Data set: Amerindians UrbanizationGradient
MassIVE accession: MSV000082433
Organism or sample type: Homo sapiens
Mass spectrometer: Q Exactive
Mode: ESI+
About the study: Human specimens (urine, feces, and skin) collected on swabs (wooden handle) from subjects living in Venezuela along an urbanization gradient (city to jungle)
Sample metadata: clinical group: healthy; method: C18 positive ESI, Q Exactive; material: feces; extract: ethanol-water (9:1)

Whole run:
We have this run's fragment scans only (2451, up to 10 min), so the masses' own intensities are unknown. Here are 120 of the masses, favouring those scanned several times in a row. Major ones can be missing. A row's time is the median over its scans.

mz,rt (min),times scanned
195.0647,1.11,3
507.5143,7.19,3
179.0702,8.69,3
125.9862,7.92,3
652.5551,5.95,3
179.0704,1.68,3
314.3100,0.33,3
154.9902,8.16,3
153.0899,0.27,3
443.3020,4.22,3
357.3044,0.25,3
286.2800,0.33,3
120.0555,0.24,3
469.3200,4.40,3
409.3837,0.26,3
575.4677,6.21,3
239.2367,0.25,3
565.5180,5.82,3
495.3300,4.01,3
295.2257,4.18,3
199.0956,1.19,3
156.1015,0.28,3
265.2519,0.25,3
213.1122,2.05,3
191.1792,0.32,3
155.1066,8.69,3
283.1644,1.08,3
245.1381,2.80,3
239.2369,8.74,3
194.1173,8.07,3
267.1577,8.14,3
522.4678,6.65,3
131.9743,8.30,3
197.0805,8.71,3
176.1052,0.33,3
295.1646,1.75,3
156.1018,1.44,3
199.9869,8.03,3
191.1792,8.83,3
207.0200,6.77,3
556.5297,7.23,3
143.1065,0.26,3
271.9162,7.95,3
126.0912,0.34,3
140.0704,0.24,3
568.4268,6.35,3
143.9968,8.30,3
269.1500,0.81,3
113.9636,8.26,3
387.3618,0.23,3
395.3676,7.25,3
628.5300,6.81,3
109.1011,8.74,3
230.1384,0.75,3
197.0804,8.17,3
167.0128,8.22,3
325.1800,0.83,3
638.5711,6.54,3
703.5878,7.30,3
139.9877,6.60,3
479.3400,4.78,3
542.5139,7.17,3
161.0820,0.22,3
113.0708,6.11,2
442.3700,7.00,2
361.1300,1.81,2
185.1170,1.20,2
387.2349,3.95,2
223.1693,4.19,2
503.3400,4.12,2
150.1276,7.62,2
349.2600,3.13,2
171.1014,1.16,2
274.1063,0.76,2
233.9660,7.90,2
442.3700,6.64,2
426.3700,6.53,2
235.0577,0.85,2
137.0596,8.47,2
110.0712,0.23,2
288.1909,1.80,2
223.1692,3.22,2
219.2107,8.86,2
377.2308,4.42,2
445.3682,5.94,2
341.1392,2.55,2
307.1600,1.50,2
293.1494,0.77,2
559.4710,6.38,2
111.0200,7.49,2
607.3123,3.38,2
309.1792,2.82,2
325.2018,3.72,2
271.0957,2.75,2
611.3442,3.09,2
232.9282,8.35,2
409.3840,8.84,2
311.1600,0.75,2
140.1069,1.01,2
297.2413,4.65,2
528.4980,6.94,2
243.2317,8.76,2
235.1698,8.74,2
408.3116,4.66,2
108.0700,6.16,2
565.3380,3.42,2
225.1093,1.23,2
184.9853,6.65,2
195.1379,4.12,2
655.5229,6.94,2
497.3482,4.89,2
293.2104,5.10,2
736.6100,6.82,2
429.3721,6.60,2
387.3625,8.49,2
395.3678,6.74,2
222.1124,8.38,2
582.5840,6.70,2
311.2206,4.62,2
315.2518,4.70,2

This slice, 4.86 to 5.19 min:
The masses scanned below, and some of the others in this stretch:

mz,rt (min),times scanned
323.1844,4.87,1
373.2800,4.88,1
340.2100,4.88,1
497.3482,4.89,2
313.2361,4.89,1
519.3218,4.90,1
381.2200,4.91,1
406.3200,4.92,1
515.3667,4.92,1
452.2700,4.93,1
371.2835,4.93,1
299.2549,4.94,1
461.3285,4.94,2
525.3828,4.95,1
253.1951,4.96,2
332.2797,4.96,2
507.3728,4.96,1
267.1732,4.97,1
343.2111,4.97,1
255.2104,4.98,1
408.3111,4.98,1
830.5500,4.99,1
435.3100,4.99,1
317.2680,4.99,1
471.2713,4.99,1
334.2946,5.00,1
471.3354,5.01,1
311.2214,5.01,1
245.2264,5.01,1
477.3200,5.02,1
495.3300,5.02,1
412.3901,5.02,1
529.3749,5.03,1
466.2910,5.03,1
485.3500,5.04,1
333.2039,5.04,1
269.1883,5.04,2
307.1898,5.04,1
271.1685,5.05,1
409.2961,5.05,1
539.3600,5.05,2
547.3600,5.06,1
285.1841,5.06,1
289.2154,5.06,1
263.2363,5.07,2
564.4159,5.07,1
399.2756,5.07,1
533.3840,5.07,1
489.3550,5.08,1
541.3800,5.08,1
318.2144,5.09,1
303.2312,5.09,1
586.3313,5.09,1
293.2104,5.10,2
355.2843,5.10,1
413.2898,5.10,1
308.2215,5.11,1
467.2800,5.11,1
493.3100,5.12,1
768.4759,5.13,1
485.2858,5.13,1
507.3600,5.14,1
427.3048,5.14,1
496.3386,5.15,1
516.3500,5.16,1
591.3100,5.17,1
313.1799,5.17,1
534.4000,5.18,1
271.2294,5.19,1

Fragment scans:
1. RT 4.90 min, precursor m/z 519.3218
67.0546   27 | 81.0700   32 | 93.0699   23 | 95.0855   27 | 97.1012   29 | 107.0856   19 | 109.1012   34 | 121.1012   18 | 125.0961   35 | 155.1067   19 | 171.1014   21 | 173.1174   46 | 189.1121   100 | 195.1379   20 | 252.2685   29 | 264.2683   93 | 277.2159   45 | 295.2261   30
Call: Low-mass fragments fit 109.1012 C8H13+, 107.0856 C8H11+, 97.1012 C7H13+, 95.0855 C7H11+, 93.0699 C7H9+, 81.0700 C6H9+, 67.0546 C5H7+. Tentative formulas, best first: C32H43N2O4+, score 0.15.

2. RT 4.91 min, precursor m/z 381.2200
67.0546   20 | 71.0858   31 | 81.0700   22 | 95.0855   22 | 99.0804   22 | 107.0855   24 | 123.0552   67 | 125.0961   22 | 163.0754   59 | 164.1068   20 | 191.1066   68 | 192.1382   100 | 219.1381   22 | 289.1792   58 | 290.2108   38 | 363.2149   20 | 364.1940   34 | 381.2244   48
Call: Ion formula probably C20H33N2O3S+. Estimated probability 0.54.
Assigned peaks:
67.0546 = C5H7+
71.0858 = C5H11+
81.0700 = C6H9+
95.0855 = C7H11+
99.0804 = C6H11O+
107.0855 = C8H11+
123.0552 = C6H7N2O+
125.0961 = C8H13O+
163.0754 = C10H11O2+
164.1068 = C10H14NO+
191.1066 = C12H15O2+
192.1382 = C12H18NO+
219.1381 = C14H19O2+
289.1792 = C18H25O3+ loss of C2H8N2S
290.2108 = C18H28NO2+ loss of C2H5NOS
364.1940 = C20H30NO3S+ loss of NH3
381.2244 = C20H33N2O3S+ precursor

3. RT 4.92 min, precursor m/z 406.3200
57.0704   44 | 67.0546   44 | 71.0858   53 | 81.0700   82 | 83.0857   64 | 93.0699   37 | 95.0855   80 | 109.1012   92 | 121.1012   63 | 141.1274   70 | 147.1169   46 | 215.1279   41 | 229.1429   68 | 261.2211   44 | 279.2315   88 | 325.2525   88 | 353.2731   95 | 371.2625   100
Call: Low-mass fragments fit 147.1169 C11H15+, 109.1012 C8H13+, 95.0855 C7H11+, 93.0699 C7H9+, 83.0857 C6H11+, 81.0700 C6H9+, 71.0858 C5H11+, 67.0546 C5H7+, 57.0704 C4H9+.

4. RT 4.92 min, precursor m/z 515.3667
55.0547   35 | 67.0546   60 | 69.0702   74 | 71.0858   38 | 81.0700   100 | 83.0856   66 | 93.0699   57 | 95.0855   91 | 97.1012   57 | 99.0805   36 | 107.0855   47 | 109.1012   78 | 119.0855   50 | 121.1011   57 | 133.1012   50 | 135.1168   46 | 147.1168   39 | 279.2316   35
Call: Ion formula probably C30H52NaO5+. This ion alone may not settle the call. Estimated probability 0.52.
Assigned peaks:
55.0547 = C4H7+
67.0546 = C5H7+
69.0702 = C5H9+
71.0858 = C5H11+
81.0700 = C6H9+
83.0856 = C6H11+
93.0699 = C7H9+
95.0855 = C7H11+
97.1012 = C7H13+
99.0805 = C6H11O+
107.0855 = C8H11+
109.1012 = C8H13+
119.0855 = C9H11+
147.1168 = C11H15+
279.2316 = C18H31O2+

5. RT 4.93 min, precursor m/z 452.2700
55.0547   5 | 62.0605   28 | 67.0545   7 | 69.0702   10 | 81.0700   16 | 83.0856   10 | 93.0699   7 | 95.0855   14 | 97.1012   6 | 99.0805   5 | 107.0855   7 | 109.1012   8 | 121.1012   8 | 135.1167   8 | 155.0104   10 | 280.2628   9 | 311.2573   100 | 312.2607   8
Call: Low-mass fragments fit 109.1012 C8H13+, 107.0855 C8H11+, 97.1012 C7H13+, 95.0855 C7H11+, 93.0699 C7H9+, 83.0856 C6H11+, 81.0700 C6H9+, 69.0702 C5H9+, 67.0545 C5H7+, 62.0605 C2H8NO+, 55.0547 C4H7+.

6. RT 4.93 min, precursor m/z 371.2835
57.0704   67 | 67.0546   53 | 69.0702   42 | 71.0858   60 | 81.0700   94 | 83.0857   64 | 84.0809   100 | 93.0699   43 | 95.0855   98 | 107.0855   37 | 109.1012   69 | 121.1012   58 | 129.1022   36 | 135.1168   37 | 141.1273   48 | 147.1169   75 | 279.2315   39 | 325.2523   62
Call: Low-mass fragments fit 147.1169 C11H15+, 109.1012 C8H13+, 107.0855 C8H11+, 95.0855 C7H11+, 93.0699 C7H9+, 84.0809 C5H10N+, 83.0857 C6H11+, 81.0700 C6H9+, 71.0858 C5H11+, 69.0702 C5H9+, 67.0546 C5H7+, 57.0704 C4H9+.

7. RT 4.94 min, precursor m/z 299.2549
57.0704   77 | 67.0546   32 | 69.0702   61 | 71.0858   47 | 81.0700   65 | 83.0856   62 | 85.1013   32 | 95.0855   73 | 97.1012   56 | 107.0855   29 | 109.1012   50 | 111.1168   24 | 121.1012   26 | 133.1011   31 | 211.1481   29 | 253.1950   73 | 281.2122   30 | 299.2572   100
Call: Composition C18H35O3+; not identified further. Estimated probability 1.00.
Assigned peaks:
57.0704 = C4H9+
67.0546 = C5H7+
69.0702 = C5H9+
71.0858 = C5H11+
81.0700 = C6H9+
83.0856 = C6H11+
85.1013 = C6H13+
95.0855 = C7H11+
97.1012 = C7H13+
107.0855 = C8H11+
109.1012 = C8H13+
111.1168 = C8H15+
299.2572 = C18H35O3+ precursor
Chance of each structure for C18H34O3 [M+H]+:
FA 18:1+1O, CCCCCCCCC1OC1CCCCCCCC(=O)O 11%
10-Oxooctadecanoic acid, CCCCCCCCC(=O)CCCCCCCCC(=O)O 4%
something else 85%

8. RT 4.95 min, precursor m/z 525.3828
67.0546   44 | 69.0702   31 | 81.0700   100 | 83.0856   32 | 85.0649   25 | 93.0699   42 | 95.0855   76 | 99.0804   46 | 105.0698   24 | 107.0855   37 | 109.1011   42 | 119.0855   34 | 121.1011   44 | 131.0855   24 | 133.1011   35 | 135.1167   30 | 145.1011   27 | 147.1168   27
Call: Ion formula probably C30H53O7+. Estimated probability 0.74.
Assigned peaks:
67.0546 = C5H7+
69.0702 = C5H9+
81.0700 = C6H9+
83.0856 = C6H11+
85.0649 = C5H9O+
93.0699 = C7H9+
95.0855 = C7H11+
99.0804 = C6H11O+
105.0698 = C8H9+
107.0855 = C8H11+
109.1011 = C8H13+
119.0855 = C9H11+
131.0855 = C10H11+
145.1011 = C11H13+
147.1168 = C11H15+
Chance of each structure for C30H52O7 [M+H]+:
Cubensic acid, CCC(C)CC(C=C(C)C(O)C(C)C=CC(O)C(C)C=CC(O)C(C)C=C(C)C(O)C(C)C(=O)O)CO 10%
something else 90%

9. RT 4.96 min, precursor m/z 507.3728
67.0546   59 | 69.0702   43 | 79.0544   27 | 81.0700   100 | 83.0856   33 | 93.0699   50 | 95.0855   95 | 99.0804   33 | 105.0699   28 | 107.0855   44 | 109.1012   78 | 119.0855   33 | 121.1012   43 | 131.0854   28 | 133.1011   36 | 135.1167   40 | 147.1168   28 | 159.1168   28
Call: Low-mass fragments fit 159.1168 C12H15+, 147.1168 C11H15+, 131.0854 C10H11+, 119.0855 C9H11+, 109.1012 C8H13+, 107.0855 C8H11+, 105.0699 C8H9+, 95.0855 C7H11+, 93.0699 C7H9+, 83.0856 C6H11+, 81.0700 C6H9+, 79.0544 C6H7+, 69.0702 C5H9+, 67.0546 C5H7+.

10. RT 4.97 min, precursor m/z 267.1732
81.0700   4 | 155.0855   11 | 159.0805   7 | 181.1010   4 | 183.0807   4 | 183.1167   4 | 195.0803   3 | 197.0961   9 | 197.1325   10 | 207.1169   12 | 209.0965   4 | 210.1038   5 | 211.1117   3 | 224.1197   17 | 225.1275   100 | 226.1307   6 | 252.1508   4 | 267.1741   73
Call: Composition C19H23O+; not identified further. Estimated probability 1.00.
Assigned peaks:
155.0855 = C12H11+
159.0805 = C11H11O+
183.0807 = C13H11O+ loss of C6H12
183.1167 = C14H15+ loss of C5H8O
197.0961 = C14H13O+ loss of C5H10
197.1325 = C15H17+ loss of C4H6O
207.1169 = C16H15+ loss of C3H8O
224.1197 = C16H16O+•
225.1275 = C16H17O+ loss of C3H6
267.1741 = C19H23O+ precursor

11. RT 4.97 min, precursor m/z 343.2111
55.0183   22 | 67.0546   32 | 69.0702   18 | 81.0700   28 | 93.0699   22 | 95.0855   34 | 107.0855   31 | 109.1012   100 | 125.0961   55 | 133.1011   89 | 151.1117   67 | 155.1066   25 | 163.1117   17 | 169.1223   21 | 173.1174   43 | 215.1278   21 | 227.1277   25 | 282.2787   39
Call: Ion C18H31O6+, likely [M+H]+ of C18H30O6; structure open. Estimated probability 0.88.
Assigned peaks:
55.0183 = C3H3O+
67.0546 = C5H7+
69.0702 = C5H9+
81.0700 = C6H9+
93.0699 = C7H9+
95.0855 = C7H11+
107.0855 = C8H11+
109.1012 = C8H13+
125.0961 = C8H13O+
151.1117 = C10H15O+
155.1066 = C9H15O2+
163.1117 = C11H15O+
169.1223 = C10H17O2+
173.1174 = C9H17O3+
215.1278 = C11H19O4+
227.1277 = C12H19O4+

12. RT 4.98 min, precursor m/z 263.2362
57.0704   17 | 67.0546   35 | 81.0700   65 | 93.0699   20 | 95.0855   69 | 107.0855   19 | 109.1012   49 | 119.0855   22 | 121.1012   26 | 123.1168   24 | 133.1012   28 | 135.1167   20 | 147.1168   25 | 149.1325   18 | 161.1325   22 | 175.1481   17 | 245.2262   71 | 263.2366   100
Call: Composition C18H31O+; not identified further. Estimated probability 1.00.
Assigned peaks:
57.0704 = C4H9+
67.0546 = C5H7+
81.0700 = C6H9+
93.0699 = C7H9+
95.0855 = C7H11+
107.0855 = C8H11+
109.1012 = C8H13+
119.0855 = C9H11+
123.1168 = C9H15+
147.1168 = C11H15+
149.1325 = C11H17+
161.1325 = C12H17+
175.1481 = C13H19+ loss of C5H12O
245.2262 = C18H29+ loss of H2O
263.2366 = C18H31O+ precursor

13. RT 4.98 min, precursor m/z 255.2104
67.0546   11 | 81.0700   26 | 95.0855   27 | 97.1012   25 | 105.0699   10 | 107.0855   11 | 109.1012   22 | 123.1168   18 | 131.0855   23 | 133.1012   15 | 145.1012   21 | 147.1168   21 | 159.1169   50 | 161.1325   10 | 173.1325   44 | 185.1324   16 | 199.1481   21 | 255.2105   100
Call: Composition C19H27+; not identified further. Estimated probability 1.00.
Assigned peaks:
67.0546 = C5H7+
81.0700 = C6H9+
95.0855 = C7H11+
97.1012 = C7H13+
105.0699 = C8H9+
107.0855 = C8H11+
109.1012 = C8H13+
123.1168 = C9H15+
131.0855 = C10H11+
145.1012 = C11H13+
147.1168 = C11H15+
159.1169 = C12H15+ loss of C7H12
161.1325 = C12H17+ loss of C7H10
173.1325 = C13H17+ loss of C6H10
185.1324 = C14H17+ loss of C5H10
199.1481 = C15H19+ loss of C4H8
255.2105 = C19H27+ precursor

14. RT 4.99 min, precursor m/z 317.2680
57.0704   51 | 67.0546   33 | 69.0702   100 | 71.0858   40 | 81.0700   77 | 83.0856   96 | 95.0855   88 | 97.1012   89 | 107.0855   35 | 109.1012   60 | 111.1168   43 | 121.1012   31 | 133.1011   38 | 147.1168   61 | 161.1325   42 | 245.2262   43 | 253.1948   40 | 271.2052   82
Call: [M+H]+ of C18H36O4; probably 9,10-Dihydroxystearic acid, CCCCCCCCC(O)C(O)CCCCCCCC(=O)O or a near isomer. Estimated probability 0.82.
Assigned peaks:
57.0704 = C4H9+
67.0546 = C5H7+
69.0702 = C5H9+
71.0858 = C5H11+
81.0700 = C6H9+
83.0856 = C6H11+
95.0855 = C7H11+
97.1012 = C7H13+
107.0855 = C8H11+
109.1012 = C8H13+
111.1168 = C8H15+
147.1168 = C11H15+
161.1325 = C12H17+
245.2262 = C18H29+

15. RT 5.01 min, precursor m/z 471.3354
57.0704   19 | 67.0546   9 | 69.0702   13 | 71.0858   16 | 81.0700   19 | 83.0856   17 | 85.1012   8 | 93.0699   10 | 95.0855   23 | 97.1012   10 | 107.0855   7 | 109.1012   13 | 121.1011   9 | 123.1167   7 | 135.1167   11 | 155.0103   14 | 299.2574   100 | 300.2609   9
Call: Low-mass fragments fit 123.1167 C9H15+, 109.1012 C8H13+, 107.0855 C8H11+, 97.1012 C7H13+, 95.0855 C7H11+, 93.0699 C7H9+, 85.1012 C6H13+, 83.0856 C6H11+, 81.0700 C6H9+, 71.0858 C5H11+, 69.0702 C5H9+, 67.0546 C5H7+, 57.0704 C4H9+.

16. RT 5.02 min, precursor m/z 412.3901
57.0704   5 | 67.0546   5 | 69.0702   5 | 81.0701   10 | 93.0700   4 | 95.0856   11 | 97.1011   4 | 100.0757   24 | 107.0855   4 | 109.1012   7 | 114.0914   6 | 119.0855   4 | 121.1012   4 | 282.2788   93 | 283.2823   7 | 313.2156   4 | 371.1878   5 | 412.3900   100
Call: Ion formula probably C24H50N3O2+. Estimated probability 0.58.
Assigned peaks:
57.0704 = C4H9+
67.0546 = C5H7+
69.0702 = C5H9+
81.0701 = C6H9+
93.0700 = C7H9+
95.0856 = C7H11+
97.1011 = C7H13+
100.0757 = C5H10NO+
107.0855 = C8H11+
109.1012 = C8H13+
114.0914 = C6H12NO+
119.0855 = C9H11+
282.2788 = C18H36NO+
412.3900 = C24H50N3O2+ precursor

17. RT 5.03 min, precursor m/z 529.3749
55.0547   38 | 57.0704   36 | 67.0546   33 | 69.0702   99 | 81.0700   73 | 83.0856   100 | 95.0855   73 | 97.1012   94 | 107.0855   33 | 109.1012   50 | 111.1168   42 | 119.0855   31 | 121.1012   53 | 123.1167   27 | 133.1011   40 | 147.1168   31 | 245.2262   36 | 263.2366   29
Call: Low-mass fragments fit 147.1168 C11H15+, 123.1167 C9H15+, 119.0855 C9H11+, 111.1168 C8H15+, 109.1012 C8H13+, 107.0855 C8H11+, 97.1012 C7H13+, 95.0855 C7H11+, 83.0856 C6H11+, 81.0700 C6H9+, 69.0702 C5H9+, 67.0546 C5H7+, 57.0704 C4H9+, 55.0547 C4H7+. Tentative formulas, best first: C29H53O8+, score 0.32.

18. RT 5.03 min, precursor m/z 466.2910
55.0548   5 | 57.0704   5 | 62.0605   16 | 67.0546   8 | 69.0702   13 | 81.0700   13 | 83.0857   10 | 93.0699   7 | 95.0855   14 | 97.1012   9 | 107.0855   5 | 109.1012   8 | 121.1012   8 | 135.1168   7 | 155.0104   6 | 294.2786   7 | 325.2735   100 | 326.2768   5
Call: Level 3: LPE 17:1 | C22H44NO7P | [M+H]+. The chain is known only by its carbons and double bonds.
Assigned peaks:
55.0548 = C4H7+
57.0704 = C4H9+
62.0605 = C2H8NO+
67.0546 = C5H7+
69.0702 = C5H9+
81.0700 = C6H9+
83.0857 = C6H11+
93.0699 = C7H9+
95.0855 = C7H11+
97.1012 = C7H13+
107.0855 = C8H11+
109.1012 = C8H13+
155.0104 = C3H8O5P+
294.2786 = C19H36NO+
325.2735 = C20H37O3+

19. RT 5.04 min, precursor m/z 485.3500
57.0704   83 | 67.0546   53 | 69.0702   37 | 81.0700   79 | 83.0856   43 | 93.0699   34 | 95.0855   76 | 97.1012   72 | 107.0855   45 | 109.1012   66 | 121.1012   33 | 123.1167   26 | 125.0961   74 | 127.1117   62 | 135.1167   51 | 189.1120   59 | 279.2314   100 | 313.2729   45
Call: Low-mass fragments fit 123.1167 C9H15+, 109.1012 C8H13+, 107.0855 C8H11+, 97.1012 C7H13+, 95.0855 C7H11+, 93.0699 C7H9+, 83.0856 C6H11+, 81.0700 C6H9+, 69.0702 C5H9+, 67.0546 C5H7+, 57.0704 C4H9+. Tentative formulas, best first: C27H49O7+, score 0.18.

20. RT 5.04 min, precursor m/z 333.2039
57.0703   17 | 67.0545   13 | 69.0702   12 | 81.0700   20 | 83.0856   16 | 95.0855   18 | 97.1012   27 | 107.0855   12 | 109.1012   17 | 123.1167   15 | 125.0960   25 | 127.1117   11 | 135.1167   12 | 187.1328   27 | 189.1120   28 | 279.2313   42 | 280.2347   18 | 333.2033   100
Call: Low-mass fragments fit 123.1167 C9H15+, 109.1012 C8H13+, 107.0855 C8H11+, 97.1012 C7H13+, 95.0855 C7H11+, 83.0856 C6H11+, 81.0700 C6H9+, 69.0702 C5H9+, 67.0545 C5H7+, 57.0703 C4H9+.

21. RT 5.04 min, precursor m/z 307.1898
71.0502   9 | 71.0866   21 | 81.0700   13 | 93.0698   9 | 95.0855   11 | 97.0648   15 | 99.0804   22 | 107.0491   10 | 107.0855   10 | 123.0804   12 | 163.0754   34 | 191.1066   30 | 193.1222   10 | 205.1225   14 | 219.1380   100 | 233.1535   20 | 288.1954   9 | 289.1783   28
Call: Composition C18H27O4+; not identified further. Estimated probability 0.99.
Assigned peaks:
71.0502 = C4H7O+
71.0866 = C5H11+
81.0700 = C6H9+
93.0698 = C7H9+
95.0855 = C7H11+
97.0648 = C6H9O+
99.0804 = C6H11O+
107.0491 = C7H7O+
107.0855 = C8H11+
123.0804 = C8H11O+
163.0754 = C10H11O2+
191.1066 = C12H15O2+
193.1222 = C12H17O2+
205.1225 = C13H17O2+
219.1380 = C14H19O2+ loss of C4H8O2
233.1535 = C15H21O2+ loss of C3H6O2
289.1783 = C18H25O3+ loss of H2O

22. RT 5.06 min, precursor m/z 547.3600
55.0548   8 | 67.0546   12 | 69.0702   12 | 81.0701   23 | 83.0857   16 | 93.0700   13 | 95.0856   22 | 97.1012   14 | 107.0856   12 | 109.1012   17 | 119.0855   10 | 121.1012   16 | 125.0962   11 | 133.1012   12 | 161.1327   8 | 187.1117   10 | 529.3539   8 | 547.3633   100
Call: Ion formula probably C30H52NaO7+. This ion alone may not settle the call. Estimated probability 0.53.
Assigned peaks:
55.0548 = C4H7+
67.0546 = C5H7+
69.0702 = C5H9+
81.0701 = C6H9+
83.0857 = C6H11+
93.0700 = C7H9+
95.0856 = C7H11+
97.1012 = C7H13+
107.0856 = C8H11+
109.1012 = C8H13+
119.0855 = C9H11+
125.0962 = C8H13O+
161.1327 = C12H17+
187.1117 = C13H15O+
529.3539 = C30H50NaO6+ loss of H2O
547.3633 = C30H52NaO7+ precursor

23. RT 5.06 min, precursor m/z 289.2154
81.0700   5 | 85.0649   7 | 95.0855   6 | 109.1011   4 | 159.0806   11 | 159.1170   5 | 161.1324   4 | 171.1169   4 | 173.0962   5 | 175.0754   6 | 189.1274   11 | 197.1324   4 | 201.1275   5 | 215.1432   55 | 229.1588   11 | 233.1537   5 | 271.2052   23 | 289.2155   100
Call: Composition C19H29O2+; not identified further. Estimated probability 1.00.
Assigned peaks:
81.0700 = C6H9+
85.0649 = C5H9O+
95.0855 = C7H11+
109.1011 = C8H13+
159.0806 = C11H11O+
159.1170 = C12H15+
161.1324 = C12H17+
171.1169 = C13H15+
173.0962 = C12H13O+
175.0754 = C11H11O2+
189.1274 = C13H17O+
201.1275 = C14H17O+ loss of C5H12O
215.1432 = C15H19O+ loss of C4H10O
229.1588 = C16H21O+ loss of C3H8O
233.1537 = C15H21O2+ loss of C4H8
271.2052 = C19H27O+ loss of H2O
289.2155 = C19H29O2+ precursor

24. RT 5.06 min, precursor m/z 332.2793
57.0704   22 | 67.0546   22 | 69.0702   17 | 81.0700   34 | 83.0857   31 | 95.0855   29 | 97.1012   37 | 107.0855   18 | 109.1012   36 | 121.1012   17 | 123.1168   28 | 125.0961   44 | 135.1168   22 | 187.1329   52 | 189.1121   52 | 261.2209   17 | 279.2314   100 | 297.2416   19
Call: A weak lead: FA 18:1;O2, C18H34O4, [M+NH4]+. Estimated probability 0.52.
Assigned peaks:
57.0704 = C4H9+
67.0546 = C5H7+
69.0702 = C5H9+
81.0700 = C6H9+
83.0857 = C6H11+
95.0855 = C7H11+
97.1012 = C7H13+
107.0855 = C8H11+
109.1012 = C8H13+
123.1168 = C9H15+
125.0961 = C8H13O+
187.1329 = C10H19O3+
189.1121 = C9H17O4+
261.2209 = C18H29O+
279.2314 = C18H31O2+ loss of 2 H2O + NH3
297.2416 = C18H33O3+ loss of H2O + NH3

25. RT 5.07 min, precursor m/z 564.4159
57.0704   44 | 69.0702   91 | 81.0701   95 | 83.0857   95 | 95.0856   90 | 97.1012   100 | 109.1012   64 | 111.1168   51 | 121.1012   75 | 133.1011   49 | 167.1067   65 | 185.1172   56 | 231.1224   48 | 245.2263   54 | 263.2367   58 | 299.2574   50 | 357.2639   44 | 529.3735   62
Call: Low-mass fragments fit 111.1168 C8H15+, 109.1012 C8H13+, 97.1012 C7H13+, 95.0856 C7H11+, 83.0857 C6H11+, 81.0701 C6H9+, 69.0702 C5H9+, 57.0704 C4H9+.

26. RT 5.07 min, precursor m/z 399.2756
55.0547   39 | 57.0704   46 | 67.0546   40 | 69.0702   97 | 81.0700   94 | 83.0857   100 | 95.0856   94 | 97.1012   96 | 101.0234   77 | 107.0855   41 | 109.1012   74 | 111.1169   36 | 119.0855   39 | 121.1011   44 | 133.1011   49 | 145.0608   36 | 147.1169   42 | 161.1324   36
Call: Low-mass fragments fit 161.1324 C12H17+, 147.1169 C11H15+, 119.0855 C9H11+, 111.1169 C8H15+, 109.1012 C8H13+, 107.0855 C8H11+, 101.0234 C4H5O3+, 97.1012 C7H13+, 95.0856 C7H11+, 83.0857 C6H11+, 81.0700 C6H9+, 69.0702 C5H9+, 67.0546 C5H7+, 57.0704 C4H9+, 55.0547 C4H7+. Tentative formulas, best first: C22H39O6+, score 0.37.

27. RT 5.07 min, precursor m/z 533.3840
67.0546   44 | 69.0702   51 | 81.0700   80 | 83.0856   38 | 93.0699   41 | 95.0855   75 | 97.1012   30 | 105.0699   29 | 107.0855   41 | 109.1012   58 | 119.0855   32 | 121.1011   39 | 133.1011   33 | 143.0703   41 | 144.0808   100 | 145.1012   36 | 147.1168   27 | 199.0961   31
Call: Composition C32H53O6+; not identified further. Estimated probability 0.92.
Assigned peaks:
67.0546 = C5H7+
69.0702 = C5H9+
81.0700 = C6H9+
83.0856 = C6H11+
93.0699 = C7H9+
95.0855 = C7H11+
97.1012 = C7H13+
105.0699 = C8H9+
107.0855 = C8H11+
109.1012 = C8H13+
119.0855 = C9H11+
143.0703 = C7H11O3+
145.1012 = C11H13+
147.1168 = C11H15+
199.0961 = C10H15O4+

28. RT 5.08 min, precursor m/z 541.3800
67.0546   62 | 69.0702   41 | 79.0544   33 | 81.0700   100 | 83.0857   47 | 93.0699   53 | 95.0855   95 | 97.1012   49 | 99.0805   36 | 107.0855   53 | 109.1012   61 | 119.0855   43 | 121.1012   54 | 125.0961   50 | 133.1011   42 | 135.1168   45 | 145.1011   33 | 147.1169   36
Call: Low-mass fragments fit 147.1169 C11H15+, 145.1011 C11H13+, 119.0855 C9H11+, 109.1012 C8H13+, 107.0855 C8H11+, 97.1012 C7H13+, 95.0855 C7H11+, 93.0699 C7H9+, 83.0857 C6H11+, 81.0700 C6H9+, 79.0544 C6H7+, 69.0702 C5H9+, 67.0546 C5H7+.

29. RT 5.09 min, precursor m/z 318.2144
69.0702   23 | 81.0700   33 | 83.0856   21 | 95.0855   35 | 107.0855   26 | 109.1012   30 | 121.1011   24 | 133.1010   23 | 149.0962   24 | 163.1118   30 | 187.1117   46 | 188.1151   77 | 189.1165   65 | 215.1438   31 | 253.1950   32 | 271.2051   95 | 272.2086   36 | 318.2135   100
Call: Ion formula probably C20H29O3+. The selected precursor is its M+1 isotope peak. Estimated probability 0.84.

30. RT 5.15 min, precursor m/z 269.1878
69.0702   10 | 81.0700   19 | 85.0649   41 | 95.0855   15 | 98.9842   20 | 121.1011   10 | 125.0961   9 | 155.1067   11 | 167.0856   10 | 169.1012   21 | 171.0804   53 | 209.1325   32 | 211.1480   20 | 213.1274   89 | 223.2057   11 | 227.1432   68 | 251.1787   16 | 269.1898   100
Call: Ion formula probably C19H25O+. Estimated probability 0.79.
Assigned peaks:
69.0702 = C5H9+
81.0700 = C6H9+
85.0649 = C5H9O+
95.0855 = C7H11+
125.0961 = C8H13O+
167.0856 = C13H11+
169.1012 = C13H13+
171.0804 = C12H11O+ loss of C7H14
209.1325 = C16H17+ loss of C3H8O
211.1480 = C16H19+ loss of C3H6O
213.1274 = C15H17O+ loss of C4H8
227.1432 = C16H19O+ loss of C3H6
251.1787 = C19H23+ loss of H2O
269.1898 = C19H25O+ precursor

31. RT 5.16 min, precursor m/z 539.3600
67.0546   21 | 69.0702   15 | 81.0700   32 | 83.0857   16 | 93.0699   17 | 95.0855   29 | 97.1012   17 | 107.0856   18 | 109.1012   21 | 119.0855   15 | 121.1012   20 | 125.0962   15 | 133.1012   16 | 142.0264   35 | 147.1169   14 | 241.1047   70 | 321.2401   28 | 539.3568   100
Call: Ion formula probably C30H51O8+. A better scan would help confirm this. Estimated probability 0.83.
Assigned peaks:
67.0546 = C5H7+
69.0702 = C5H9+
81.0700 = C6H9+
83.0857 = C6H11+
93.0699 = C7H9+
95.0855 = C7H11+
97.1012 = C7H13+
107.0856 = C8H11+
109.1012 = C8H13+
119.0855 = C9H11+
125.0962 = C8H13O+
142.0264 = C6H6O4+•
147.1169 = C11H15+
539.3568 = C30H51O8+ precursor

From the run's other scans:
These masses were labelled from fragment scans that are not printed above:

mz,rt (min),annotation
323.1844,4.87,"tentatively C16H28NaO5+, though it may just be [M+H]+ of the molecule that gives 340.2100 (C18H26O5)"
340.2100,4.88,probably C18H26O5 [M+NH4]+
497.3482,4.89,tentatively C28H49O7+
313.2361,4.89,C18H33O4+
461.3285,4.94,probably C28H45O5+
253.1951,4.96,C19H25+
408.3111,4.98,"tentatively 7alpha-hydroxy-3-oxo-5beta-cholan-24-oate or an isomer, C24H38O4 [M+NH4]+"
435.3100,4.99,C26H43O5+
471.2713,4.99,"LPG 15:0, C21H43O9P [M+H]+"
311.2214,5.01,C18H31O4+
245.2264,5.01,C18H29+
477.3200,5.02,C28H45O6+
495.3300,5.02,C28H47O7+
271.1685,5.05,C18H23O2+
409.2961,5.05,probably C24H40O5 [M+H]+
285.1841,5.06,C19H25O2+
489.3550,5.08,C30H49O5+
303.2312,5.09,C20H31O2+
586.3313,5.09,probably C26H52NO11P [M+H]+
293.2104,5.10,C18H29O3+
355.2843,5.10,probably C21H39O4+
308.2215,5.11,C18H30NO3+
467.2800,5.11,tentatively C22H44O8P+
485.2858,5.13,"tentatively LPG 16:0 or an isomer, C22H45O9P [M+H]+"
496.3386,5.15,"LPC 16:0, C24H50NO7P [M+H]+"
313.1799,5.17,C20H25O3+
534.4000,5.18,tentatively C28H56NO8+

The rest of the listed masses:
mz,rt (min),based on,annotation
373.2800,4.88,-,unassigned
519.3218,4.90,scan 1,unassigned
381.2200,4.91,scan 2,tentatively C20H33N2O3S+
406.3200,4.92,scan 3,unassigned
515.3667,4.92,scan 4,tentatively C30H52NaO5+
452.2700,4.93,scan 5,unassigned
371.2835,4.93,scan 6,unassigned
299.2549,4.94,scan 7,C18H35O3+
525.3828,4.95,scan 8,tentatively C30H53O7+
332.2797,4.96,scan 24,"tentatively FA 18:1;O2, C18H34O4 [M+NH4]+"
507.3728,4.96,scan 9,unassigned
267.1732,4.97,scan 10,C19H23O+
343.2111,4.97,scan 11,probably C18H30O6 [M+H]+
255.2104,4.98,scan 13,C19H27+
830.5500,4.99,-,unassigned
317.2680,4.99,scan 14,"likely 9,10-Dihydroxystearic acid or an isomer, C18H36O4 [M+H]+"
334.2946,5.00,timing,"probably [M+NH4]+ of the molecule that gives 317.2680 (likely 9,10-Dihydroxystearic acid or an isomer)"
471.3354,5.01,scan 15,unassigned
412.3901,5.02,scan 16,tentatively C24H50N3O2+
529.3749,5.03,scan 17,unassigned
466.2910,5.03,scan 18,"LPE 17:1, C22H44NO7P [M+H]+"
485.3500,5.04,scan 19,unassigned
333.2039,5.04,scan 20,unassigned
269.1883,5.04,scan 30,tentatively C19H25O+
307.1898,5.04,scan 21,C18H27O4+
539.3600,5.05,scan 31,tentatively C30H51O8+
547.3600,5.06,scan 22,tentatively C30H52NaO7+
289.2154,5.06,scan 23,C19H29O2+
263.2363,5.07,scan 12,C18H31O+
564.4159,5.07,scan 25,unassigned
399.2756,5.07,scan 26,unassigned
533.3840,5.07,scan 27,C32H53O6+
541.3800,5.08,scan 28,unassigned
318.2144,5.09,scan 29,perhaps an isotope peak of C20H29O3+
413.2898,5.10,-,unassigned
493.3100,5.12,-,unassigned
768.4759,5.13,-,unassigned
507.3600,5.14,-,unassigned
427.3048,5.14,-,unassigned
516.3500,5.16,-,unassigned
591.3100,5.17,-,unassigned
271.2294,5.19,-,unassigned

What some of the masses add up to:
- At 4.99 min, 2 masses probably come from one molecule, likely 9,10-Dihydroxystearic acid or an isomer (C18H36O4): 317.2680 [M+H]+ and 334.2946 [M+NH4]+.